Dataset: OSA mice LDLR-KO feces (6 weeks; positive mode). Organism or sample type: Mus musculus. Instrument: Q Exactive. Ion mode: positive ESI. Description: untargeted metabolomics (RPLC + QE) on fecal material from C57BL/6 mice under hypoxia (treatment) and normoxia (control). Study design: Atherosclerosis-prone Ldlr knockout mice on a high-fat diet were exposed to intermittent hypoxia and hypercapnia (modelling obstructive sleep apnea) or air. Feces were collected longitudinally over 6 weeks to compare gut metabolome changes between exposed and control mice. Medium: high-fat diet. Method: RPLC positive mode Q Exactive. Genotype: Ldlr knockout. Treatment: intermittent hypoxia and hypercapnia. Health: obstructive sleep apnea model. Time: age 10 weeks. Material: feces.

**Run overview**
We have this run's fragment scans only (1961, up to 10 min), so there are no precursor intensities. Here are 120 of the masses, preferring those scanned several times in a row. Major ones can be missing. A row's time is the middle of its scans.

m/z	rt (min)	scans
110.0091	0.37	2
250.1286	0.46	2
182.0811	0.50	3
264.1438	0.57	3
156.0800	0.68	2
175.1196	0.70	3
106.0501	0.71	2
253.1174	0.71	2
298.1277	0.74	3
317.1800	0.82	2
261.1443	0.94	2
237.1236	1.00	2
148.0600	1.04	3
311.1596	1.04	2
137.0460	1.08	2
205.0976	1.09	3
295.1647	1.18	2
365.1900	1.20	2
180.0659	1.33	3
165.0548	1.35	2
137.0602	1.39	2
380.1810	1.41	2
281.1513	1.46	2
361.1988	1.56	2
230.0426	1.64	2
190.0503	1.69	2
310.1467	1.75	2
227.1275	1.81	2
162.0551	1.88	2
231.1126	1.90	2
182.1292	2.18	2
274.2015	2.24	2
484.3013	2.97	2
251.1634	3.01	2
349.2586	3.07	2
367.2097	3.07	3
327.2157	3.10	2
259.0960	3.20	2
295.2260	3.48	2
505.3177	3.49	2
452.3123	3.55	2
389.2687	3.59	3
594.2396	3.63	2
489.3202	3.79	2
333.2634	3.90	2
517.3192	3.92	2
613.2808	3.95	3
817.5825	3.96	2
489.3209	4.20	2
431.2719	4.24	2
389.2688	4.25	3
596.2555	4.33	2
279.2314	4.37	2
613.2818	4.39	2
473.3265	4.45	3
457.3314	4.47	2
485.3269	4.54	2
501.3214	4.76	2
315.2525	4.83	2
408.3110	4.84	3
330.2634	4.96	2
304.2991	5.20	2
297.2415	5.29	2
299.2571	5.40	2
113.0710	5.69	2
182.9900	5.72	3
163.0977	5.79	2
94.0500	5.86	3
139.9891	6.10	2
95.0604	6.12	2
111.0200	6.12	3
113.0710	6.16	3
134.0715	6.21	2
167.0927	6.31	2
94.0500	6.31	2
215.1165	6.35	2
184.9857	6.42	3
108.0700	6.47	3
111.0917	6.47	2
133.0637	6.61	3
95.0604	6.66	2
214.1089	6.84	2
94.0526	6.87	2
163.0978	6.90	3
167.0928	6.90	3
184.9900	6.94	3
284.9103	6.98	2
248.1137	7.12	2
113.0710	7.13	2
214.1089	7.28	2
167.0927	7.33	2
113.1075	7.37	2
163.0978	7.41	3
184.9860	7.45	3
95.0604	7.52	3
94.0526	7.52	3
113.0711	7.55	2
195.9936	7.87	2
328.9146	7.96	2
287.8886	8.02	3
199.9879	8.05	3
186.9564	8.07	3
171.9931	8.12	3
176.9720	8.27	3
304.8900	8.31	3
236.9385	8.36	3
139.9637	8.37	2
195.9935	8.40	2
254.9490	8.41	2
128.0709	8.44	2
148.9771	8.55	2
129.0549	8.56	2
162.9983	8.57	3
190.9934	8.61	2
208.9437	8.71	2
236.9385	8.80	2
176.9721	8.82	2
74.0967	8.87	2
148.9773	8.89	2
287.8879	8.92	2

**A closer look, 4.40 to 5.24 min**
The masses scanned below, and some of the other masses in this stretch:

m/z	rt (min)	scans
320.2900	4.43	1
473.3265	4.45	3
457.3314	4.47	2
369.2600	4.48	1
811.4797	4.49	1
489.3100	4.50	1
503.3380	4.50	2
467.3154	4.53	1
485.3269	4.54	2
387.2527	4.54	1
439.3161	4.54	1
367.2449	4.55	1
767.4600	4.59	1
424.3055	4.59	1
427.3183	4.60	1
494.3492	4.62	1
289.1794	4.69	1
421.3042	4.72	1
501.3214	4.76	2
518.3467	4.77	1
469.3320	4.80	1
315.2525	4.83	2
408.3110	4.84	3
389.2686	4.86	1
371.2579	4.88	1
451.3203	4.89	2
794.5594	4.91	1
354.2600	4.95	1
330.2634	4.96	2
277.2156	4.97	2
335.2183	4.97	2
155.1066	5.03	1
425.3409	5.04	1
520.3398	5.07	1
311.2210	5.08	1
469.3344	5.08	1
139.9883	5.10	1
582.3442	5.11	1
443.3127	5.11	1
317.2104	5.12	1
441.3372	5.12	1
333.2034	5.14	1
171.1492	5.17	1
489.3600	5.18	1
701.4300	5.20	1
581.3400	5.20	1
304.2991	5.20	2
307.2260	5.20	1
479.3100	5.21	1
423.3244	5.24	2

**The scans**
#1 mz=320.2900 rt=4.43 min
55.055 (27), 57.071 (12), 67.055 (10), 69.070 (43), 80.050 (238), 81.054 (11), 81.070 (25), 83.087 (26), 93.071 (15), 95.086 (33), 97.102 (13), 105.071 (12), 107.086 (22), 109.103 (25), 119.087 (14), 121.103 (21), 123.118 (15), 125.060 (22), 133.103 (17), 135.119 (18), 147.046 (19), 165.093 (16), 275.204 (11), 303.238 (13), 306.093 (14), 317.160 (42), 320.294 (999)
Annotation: By mass alone: 107.086 C8H11+, 97.102 C7H13+, 95.086 C7H11+, 93.071 C7H9+, 83.087 C6H11+, 81.070 C6H9+, 80.050 C5H6N+, 69.070 C5H9+, 57.071 C4H9+, 55.055 C4H7+. No confident formula. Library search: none.

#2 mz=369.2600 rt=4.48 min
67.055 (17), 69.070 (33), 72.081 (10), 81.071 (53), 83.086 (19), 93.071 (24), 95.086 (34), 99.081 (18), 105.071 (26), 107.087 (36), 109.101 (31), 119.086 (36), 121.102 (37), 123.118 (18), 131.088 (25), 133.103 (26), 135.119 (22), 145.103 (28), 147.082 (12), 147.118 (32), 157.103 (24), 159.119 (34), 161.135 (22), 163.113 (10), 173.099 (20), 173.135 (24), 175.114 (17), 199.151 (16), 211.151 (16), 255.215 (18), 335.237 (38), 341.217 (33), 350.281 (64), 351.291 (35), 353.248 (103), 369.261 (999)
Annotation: Composition C19H38NaO5+; not identified further. Another ion of the same compound would help confirm this.

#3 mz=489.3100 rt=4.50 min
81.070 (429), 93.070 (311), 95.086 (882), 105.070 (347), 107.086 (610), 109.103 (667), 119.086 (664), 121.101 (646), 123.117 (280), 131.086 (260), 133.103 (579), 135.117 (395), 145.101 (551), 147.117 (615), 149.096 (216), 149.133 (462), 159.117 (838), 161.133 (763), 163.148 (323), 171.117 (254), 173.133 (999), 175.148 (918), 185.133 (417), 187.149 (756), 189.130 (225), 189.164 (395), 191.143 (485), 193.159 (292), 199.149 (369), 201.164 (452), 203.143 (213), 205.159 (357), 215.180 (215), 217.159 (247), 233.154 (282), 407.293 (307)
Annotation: By mass alone: 173.133 C13H17+, 171.117 C13H15+, 163.148 C12H19+, 161.133 C12H17+, 159.117 C12H15+, 149.133 C11H17+, 147.117 C11H15+, 145.101 C11H13+, 135.117 C10H15+, 131.086 C10H11+, 123.117 C9H15+, 119.086 C9H11+, 107.086 C8H11+, 105.070 C8H9+, 95.086 C7H11+, 93.070 C7H9+, 81.070 C6H9+. Tentative formulas, best first: C31H41N2O3+, score 0.12. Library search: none.

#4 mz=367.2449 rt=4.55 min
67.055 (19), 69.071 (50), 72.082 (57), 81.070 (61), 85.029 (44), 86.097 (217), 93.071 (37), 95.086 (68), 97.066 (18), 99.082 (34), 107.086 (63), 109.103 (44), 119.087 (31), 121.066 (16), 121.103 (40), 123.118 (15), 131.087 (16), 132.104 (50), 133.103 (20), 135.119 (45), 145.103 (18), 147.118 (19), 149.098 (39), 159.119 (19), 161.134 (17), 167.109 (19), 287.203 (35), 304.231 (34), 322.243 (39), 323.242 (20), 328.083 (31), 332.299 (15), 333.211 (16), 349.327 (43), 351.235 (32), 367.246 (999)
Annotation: By mass alone: 161.134 C12H17+, 147.118 C11H15+, 131.087 C10H11+, 123.118 C9H15+, 121.066 C8H9O+, 119.087 C9H11+, 107.086 C8H11+, 99.082 C6H11O+, 97.066 C6H9O+, 95.086 C7H11+, 93.071 C7H9+, 86.097 C5H12N+, 85.029 C4H5O2+, 81.070 C6H9+, 72.082 C4H10N+, 69.071 C5H9+, 67.055 C5H7+. No confident formula. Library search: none.

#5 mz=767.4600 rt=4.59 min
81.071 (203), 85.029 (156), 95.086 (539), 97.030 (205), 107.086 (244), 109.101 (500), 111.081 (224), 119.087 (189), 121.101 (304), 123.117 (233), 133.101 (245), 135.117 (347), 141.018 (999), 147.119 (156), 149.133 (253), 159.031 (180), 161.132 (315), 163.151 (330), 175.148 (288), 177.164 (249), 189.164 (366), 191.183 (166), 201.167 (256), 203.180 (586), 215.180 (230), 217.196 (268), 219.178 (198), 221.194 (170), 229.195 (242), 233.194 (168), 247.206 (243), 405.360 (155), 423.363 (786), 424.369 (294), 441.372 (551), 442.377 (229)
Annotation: Likely Soyasaponin IV, CC1(C)CC(O)C2(C)CCC3(C)C(=CCC4C5(C)CCC(OC6OC(C(=O)O)C(O)C(O)C6OC6OCC(O)C(O)C6O)C(C)(CO)C5CCC43C)C2C1 or a close isomer (C41H66O13, [M+H]+). Estimated probability 0.81.
Chance of each structure for C41H66O13 [M+H]+: Soyasaponin IV, CC1(C)CC(O)C2(C)CCC3(C)C(=CCC4C5(C)CCC(OC6OC(C(=O)O)C(O)C(O)C6OC6OCC(O)C(O)C6O)C(C)(CO)C5CCC43C)C2C1 30%; CC1(C)CC(O)C2(C)CCC3(C)C(=CCC4C5(C)CCC(OC6OC(C(=O)O)C(O)C(O)C6OC6OC(CO)C(O)C6O)C(C)(CO)C5CCC43C)C2C1 5%; other 65%
Peak formulas, by exact mass: 441.372 = C30H49O2+; 423.363 = C30H47O+; 405.360 = C23H49O5+; 247.206 = C17H27O+; 229.195 = C17H25+; 217.196 = C16H25+; 215.180 = C16H23+; 203.180 = C15H23+; 189.164 = C14H21+; 177.164 = C13H21+; 175.148 = C13H19+; 161.132 = C12H17+; 149.133 = C11H17+; 141.018 = C6H5O4+; 135.117 = C10H15+; 133.101 = C10H13+; 123.117 = C9H15+; 111.081 = C7H11O+; 109.101 = C8H13+; 107.086 = C8H11+; 97.030 = C5H5O2+; 95.086 = C7H11+; 85.029 = C4H5O2+; 81.071 = C6H9+

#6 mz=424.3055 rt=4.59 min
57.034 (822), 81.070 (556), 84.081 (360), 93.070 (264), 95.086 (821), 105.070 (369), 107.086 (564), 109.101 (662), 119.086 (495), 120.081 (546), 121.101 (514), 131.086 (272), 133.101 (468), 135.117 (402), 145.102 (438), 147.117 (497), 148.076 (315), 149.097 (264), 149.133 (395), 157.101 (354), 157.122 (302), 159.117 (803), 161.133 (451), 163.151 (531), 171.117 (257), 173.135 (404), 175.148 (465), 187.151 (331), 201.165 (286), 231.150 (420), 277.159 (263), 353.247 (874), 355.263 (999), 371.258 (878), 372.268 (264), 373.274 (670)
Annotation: Composition C24H42NO5+; not identified further. Estimated probability 1.00.
Peak formulas, by exact mass: 372.268 = C24H36O3+•; 371.258 = C24H35O3+ (2 H2O + NH3 lost); 353.247 = C24H33O2+; 201.165 = C15H21+; 175.148 = C13H19+; 171.117 = C13H15+; 161.133 = C12H17+; 159.117 = C12H15+; 157.122 = C9H17O2+; 157.101 = C12H13+; 149.133 = C11H17+; 149.097 = C10H13O+; 147.117 = C11H15+; 145.102 = C11H13+; 135.117 = C10H15+; 133.101 = C10H13+; 131.086 = C10H11+; 119.086 = C9H11+; 109.101 = C8H13+; 107.086 = C8H11+; 105.070 = C8H9+; 95.086 = C7H11+; 93.070 = C7H9+; 81.070 = C6H9+; 57.034 = C3H5O+

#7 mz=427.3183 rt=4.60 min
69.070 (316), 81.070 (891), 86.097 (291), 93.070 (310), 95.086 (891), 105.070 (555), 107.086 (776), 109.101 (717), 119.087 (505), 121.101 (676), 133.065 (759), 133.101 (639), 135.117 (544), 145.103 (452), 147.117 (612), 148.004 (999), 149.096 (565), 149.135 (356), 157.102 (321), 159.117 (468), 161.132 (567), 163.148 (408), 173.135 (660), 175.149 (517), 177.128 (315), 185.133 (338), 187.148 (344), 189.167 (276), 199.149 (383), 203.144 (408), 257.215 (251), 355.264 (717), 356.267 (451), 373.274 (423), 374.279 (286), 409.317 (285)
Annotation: By mass alone: 163.148 C12H19+, 161.132 C12H17+, 159.117 C12H15+, 157.102 C12H13+, 147.117 C11H15+, 135.117 C10H15+, 133.101 C10H13+, 109.101 C8H13+, 107.086 C8H11+, 105.070 C8H9+, 95.086 C7H11+, 93.070 C7H9+, 86.097 C5H12N+, 81.070 C6H9+, 69.070 C5H9+. No confident formula. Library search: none.

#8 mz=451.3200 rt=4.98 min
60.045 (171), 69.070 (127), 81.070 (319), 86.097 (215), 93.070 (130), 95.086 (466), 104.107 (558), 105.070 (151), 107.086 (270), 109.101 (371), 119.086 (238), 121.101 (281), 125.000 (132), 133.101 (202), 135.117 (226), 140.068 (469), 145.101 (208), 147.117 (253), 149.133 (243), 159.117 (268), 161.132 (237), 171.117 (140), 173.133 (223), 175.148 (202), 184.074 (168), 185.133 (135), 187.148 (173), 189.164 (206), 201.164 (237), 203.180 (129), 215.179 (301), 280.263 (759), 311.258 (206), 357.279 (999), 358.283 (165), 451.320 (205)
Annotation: By mass alone: 173.133 C13H17+, 171.117 C13H15+, 161.132 C12H17+, 159.117 C12H15+, 149.133 C11H17+, 147.117 C11H15+, 145.101 C11H13+, 135.117 C10H15+, 133.101 C10H13+, 119.086 C9H11+, 109.101 C8H13+, 107.086 C8H11+, 105.070 C8H9+, 104.107 C5H14NO+, 95.086 C7H11+, 93.070 C7H9+, 86.097 C5H12N+, 81.070 C6H9+, 69.070 C5H9+, 60.045 C2H6NO+. No confident formula. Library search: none.

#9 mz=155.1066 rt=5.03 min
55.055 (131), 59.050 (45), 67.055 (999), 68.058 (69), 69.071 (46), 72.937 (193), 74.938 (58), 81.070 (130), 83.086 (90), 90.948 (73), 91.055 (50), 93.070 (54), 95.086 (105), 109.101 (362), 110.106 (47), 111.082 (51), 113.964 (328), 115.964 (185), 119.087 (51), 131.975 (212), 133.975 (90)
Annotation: Precursor loses CH2O2 to 109.101, C2H4O2 to 95.086. By mass alone: 109.101 C8H13+, 95.086 C7H11+, 93.070 C7H9+, 83.086 C6H11+, 81.070 C6H9+, 67.055 C5H7+, 55.055 C4H7+. No confident formula. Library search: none.

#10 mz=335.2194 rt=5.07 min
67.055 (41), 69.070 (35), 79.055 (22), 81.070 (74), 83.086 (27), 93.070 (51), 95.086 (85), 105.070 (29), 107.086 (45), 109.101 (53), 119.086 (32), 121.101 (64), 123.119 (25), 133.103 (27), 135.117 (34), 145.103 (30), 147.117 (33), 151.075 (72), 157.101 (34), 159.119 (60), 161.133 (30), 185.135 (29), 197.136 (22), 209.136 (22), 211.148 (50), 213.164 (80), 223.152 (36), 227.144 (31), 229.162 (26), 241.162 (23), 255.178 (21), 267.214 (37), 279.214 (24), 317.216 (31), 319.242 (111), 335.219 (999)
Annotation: By mass alone: 161.133 C12H17+, 157.101 C12H13+, 147.117 C11H15+, 135.117 C10H15+, 119.086 C9H11+, 109.101 C8H13+, 107.086 C8H11+, 105.070 C8H9+, 95.086 C7H11+, 93.070 C7H9+, 83.086 C6H11+, 81.070 C6H9+, 79.055 C6H7+, 69.070 C5H9+, 67.055 C5H7+. No confident formula. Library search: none.

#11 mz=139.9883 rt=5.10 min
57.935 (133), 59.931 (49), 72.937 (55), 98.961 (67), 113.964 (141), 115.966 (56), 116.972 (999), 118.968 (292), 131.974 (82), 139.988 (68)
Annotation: Likely inorganic or metal-containing ion. Estimated probability 0.80.

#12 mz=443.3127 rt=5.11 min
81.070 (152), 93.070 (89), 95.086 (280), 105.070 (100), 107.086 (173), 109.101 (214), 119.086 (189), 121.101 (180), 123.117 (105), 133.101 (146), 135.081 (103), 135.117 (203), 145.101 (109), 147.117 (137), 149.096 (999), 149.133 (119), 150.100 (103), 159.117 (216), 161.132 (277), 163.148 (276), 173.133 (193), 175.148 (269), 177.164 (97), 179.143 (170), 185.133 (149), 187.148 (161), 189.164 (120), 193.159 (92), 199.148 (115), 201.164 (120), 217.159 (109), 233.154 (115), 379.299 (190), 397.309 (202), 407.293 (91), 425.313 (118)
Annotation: Precursor loses CH2O2 to 397.309, CH2O2 + H2O to 379.299. By mass alone: 173.133 C13H17+, 163.148 C12H19+, 161.132 C12H17+, 159.117 C12H15+, 149.133 C11H17+, 147.117 C11H15+, 145.101 C11H13+, 135.117 C10H15+, 133.101 C10H13+, 123.117 C9H15+, 119.086 C9H11+, 109.101 C8H13+, 107.086 C8H11+, 105.070 C8H9+, 95.086 C7H11+, 93.070 C7H9+, 81.070 C6H9+. Tentative formulas, best first: C28H43O4+, score 0.44; C26H44NaO4+, score 0.14; C23H43N2O6+, score 0.14. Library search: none.

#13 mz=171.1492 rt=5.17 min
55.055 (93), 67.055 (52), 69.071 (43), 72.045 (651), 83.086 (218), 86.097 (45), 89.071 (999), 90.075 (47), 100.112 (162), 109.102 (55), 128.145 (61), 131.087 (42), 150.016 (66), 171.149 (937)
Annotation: [M+H]+ of C9H18N2O; a weak lead is 3-Cyclohexyl-1,1-dimethylurea, CN(C)C(=O)NC1CCCCC1 or something close to it. Estimated probability 0.55.
Chance of each structure for C9H18N2O [M+H]+: 3-Cyclohexyl-1,1-dimethylurea, CN(C)C(=O)NC1CCCCC1 41%; other 59%
Peak formulas, by exact mass: 171.149 = precursor; 109.102 = C8H13+ (CH6N2O lost); 100.112 = C6H14N+ (C3H5NO lost); 89.071 = C3H9N2O+ (C6H10 lost); 86.097 = C5H12N+ (C4H7NO lost); 83.086 = C6H11+ (C3H8N2O lost); 72.045 = C3H6NO+ (C6H13N lost); 69.071 = C5H9+; 67.055 = C5H7+; 55.055 = C4H7+

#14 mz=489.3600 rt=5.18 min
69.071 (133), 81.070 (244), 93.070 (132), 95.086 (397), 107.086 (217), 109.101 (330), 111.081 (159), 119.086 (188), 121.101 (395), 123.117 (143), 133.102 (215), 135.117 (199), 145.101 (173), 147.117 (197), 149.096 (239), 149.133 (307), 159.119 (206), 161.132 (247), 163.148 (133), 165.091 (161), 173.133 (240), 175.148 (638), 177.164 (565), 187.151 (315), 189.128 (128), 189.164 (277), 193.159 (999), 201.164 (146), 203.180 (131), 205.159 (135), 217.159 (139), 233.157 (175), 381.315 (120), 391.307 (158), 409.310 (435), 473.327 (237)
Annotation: Ion formula probably C30H49O5+. Estimated probability 0.57.
Peak formulas, by exact mass: 473.327 = C29H45O5+ (CH4 lost); 409.310 = C28H41O2+; 381.315 = C27H41O+; 217.159 = C15H21O+; 205.159 = C14H21O+; 203.180 = C15H23+; 201.164 = C15H21+; 193.159 = C13H21O+; 189.164 = C14H21+; 189.128 = C13H17O+; 177.164 = C13H21+; 175.148 = C13H19+; 173.133 = C13H17+; 165.091 = C10H13O2+; 163.148 = C12H19+; 161.132 = C12H17+; 149.133 = C11H17+; 149.096 = C10H13O+; 147.117 = C11H15+; 145.101 = C11H13+; 135.117 = C10H15+; 133.102 = C10H13+; 123.117 = C9H15+; 119.086 = C9H11+; 111.081 = C7H11O+; 109.101 = C8H13+; 107.086 = C8H11+; 95.086 = C7H11+; 93.070 = C7H9+; 81.070 = C6H9+; 69.071 = C5H9+

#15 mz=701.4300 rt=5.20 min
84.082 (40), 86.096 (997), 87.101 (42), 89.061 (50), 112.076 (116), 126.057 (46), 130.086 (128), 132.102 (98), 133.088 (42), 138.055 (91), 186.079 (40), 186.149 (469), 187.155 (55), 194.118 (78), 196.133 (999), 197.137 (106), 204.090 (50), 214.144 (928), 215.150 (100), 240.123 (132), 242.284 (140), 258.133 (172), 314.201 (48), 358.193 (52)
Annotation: C34H61N4O11+; most likely C34H57N3O11 as [M+NH4]+. No structure assigned. Estimated probability 0.94.
Chance of each structure for C34H57N3O11 [M+NH4]+: CCC(C(=O)O)C1C(=O)OC(C(C)C)C(=O)N(C)C(C(C)C)C(=O)OC(C(C)C)C(=O)N(C)C(C(C)C)C(=O)OC(C(C)C)C(=O)N1C (in silico) 6%; CC(C)C1OC(=O)C(C(C)C)N(C)C(=O)C(C(C)C)OC(=O)C(C(C)CC(=O)O)N(C)C(=O)C(C(C)C)OC(=O)C(C(C)C)N(C)C1=O (in silico) 4%; CCC(C(=O)O)C1OC(=O)C(C(C)C)N(C)C(=O)C(C(C)C)OC(=O)C(C(C)C)N(C)C(=O)C(C(C)C)OC(=O)C(C(C)C)N(C)C1=O (in silico) 3%; other 87%
Peak formulas, by exact mass: 358.193 = C23H24N3O+; 258.133 = C12H20NO5+; 242.284 = C16H36N+; 240.123 = C12H18NO4+; 215.150 = C9H19N4O2+; 214.144 = C11H20NO3+; 196.133 = C11H18NO2+; 194.118 = C11H16NO2+; 186.149 = C10H20NO2+; 138.055 = C7H8NO2+; 132.102 = C6H14NO2+; 130.086 = C6H12NO2+; 112.076 = C6H10NO+; 89.061 = C4H9O2+; 86.096 = C5H12N+; 84.082 = C5H10N+

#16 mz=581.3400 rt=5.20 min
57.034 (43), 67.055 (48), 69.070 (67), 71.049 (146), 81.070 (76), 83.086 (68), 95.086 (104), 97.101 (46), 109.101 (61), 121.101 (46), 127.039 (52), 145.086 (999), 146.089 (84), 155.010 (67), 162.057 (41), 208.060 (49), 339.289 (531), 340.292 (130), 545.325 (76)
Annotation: C28H54O10P+; most likely C28H53O10P as [M+H]+. No structure assigned. This scan alone may not settle the call. Estimated probability 0.75.
Peak formulas, by exact mass: 545.325 = C28H50O8P+ (2 H2O lost); 339.289 = C21H39O3+; 155.010 = C3H8O5P+; 145.086 = C7H13O3+; 127.039 = C6H7O3+; 109.101 = C8H13+; 97.101 = C7H13+; 95.086 = C7H11+; 83.086 = C6H11+; 81.070 = C6H9+; 71.049 = C4H7O+; 69.070 = C5H9+; 67.055 = C5H7+; 57.034 = C3H5O+

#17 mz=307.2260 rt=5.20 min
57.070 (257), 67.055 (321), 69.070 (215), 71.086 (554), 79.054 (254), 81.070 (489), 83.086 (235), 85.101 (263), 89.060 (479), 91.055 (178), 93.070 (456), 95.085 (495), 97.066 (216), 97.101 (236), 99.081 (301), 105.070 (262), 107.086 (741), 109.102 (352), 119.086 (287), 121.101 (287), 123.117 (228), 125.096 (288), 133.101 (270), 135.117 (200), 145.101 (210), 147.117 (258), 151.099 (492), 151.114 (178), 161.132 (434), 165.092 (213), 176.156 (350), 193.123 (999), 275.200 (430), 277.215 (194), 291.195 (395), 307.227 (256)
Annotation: Composition C19H31O3+; not identified further. Estimated probability 1.00.
Peak formulas, by exact mass: 307.227 = precursor; 291.195 = C18H27O3+ (CH4 lost); 277.215 = C18H29O2+ (CH2O lost); 275.200 = C18H27O2+ (CH4O lost); 193.123 = C12H17O2+; 176.156 = C13H20+•; 165.092 = C10H13O2+; 161.132 = C12H17+; 147.117 = C11H15+; 145.101 = C11H13+; 135.117 = C10H15+; 133.101 = C10H13+; 125.096 = C8H13O+; 123.117 = C9H15+; 119.086 = C9H11+; 109.102 = C8H13+; 107.086 = C8H11+; 105.070 = C8H9+; 99.081 = C6H11O+; 97.101 = C7H13+; 97.066 = C6H9O+; 95.085 = C7H11+; 93.070 = C7H9+; 91.055 = C7H7+; 85.101 = C6H13+; 83.086 = C6H11+; 81.070 = C6H9+; 79.054 = C6H7+; 71.086 = C5H11+; 69.070 = C5H9+; 67.055 = C5H7+; 57.070 = C4H9+

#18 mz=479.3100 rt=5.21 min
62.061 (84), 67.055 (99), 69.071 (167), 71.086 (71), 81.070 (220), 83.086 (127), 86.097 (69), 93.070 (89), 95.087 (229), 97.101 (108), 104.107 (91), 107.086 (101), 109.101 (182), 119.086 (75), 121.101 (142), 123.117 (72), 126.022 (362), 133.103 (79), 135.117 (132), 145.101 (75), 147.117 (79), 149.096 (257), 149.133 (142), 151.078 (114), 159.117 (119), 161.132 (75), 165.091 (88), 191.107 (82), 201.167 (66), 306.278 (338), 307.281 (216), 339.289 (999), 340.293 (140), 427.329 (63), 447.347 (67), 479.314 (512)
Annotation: By mass alone: 161.132 C12H17+, 159.117 C12H15+, 149.133 C11H17+, 147.117 C11H15+, 145.101 C11H13+, 135.117 C10H15+, 123.117 C9H15+, 119.086 C9H11+, 109.101 C8H13+, 107.086 C8H11+, 104.107 C5H14NO+, 97.101 C7H13+, 95.087 C7H11+, 93.070 C7H9+, 86.097 C5H12N+, 83.086 C6H11+, 81.070 C6H9+, 71.086 C5H11+, 69.071 C5H9+, 67.055 C5H7+, 62.061 C2H8NO+. No confident formula. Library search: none.

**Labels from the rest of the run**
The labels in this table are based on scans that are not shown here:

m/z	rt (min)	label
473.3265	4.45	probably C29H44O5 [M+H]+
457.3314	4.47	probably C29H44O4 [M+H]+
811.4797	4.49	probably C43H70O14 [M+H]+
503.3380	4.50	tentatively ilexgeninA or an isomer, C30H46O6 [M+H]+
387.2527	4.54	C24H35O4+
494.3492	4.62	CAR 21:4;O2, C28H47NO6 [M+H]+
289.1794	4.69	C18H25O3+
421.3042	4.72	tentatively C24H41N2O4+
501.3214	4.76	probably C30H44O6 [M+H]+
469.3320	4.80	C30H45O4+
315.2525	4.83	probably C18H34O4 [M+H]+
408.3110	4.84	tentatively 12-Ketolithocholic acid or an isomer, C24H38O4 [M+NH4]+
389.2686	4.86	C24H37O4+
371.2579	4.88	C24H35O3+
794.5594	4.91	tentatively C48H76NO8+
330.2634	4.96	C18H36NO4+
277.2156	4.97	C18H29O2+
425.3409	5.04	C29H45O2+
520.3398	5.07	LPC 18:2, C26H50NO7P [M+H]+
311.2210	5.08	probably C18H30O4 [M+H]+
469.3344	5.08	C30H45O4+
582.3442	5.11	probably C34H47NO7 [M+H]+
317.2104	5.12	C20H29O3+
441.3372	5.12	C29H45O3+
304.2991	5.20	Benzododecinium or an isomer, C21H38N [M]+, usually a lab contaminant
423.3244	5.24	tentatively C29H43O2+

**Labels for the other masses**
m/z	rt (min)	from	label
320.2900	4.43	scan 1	no label
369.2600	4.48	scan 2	probably C19H38NaO5+
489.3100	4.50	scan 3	no label
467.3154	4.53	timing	probably [M+H-2H2O]+ of the molecule that gives 503.3380 (tentatively ilexgeninA or an isomer)
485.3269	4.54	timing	probably [M+H-H2O]+ of the molecule that gives 503.3380 (tentatively ilexgeninA or an isomer)
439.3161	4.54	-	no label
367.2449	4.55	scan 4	no label
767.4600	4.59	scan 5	likely Soyasaponin IV or an isomer, C41H66O13 [M+H]+
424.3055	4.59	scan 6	C24H42NO5+
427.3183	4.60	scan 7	no label
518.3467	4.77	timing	probably [M+NH4]+ of the molecule that gives 501.3214 (C30H44O6)
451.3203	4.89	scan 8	no label
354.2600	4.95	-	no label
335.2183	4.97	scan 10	no label
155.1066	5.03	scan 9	no label
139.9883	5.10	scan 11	probably an inorganic or metal-containing ion
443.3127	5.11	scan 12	no label
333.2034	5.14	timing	probably [M+Na]+ of the molecule that gives 311.2210 (C18H30O4)
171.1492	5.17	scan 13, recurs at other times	tentatively 3-Cyclohexyl-1,1-dimethylurea or an isomer, C9H18N2O [M+H]+ (perhaps background, or a peak's tail)
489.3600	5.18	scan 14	tentatively C30H49O5+
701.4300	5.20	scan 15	probably C34H57N3O11 [M+NH4]+
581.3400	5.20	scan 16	probably C28H53O10P [M+H]+
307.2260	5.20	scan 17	C19H31O3+
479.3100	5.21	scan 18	no label

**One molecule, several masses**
- At 4.50 min, 3 masses probably come from one molecule, tentatively ilexgeninA or an isomer (C30H46O6): 503.3380 [M+H]+, 485.3269 [M+H-H2O]+ and 467.3154 [M+H-2H2O]+.
- At 4.76 min, 2 masses probably come from one molecule, C30H44O6: 501.3214 [M+H]+ and 518.3467 [M+NH4]+.
- At 5.08 min, 2 masses probably come from one molecule, C18H30O4: 311.2210 [M+H]+ and 333.2034 [M+Na]+.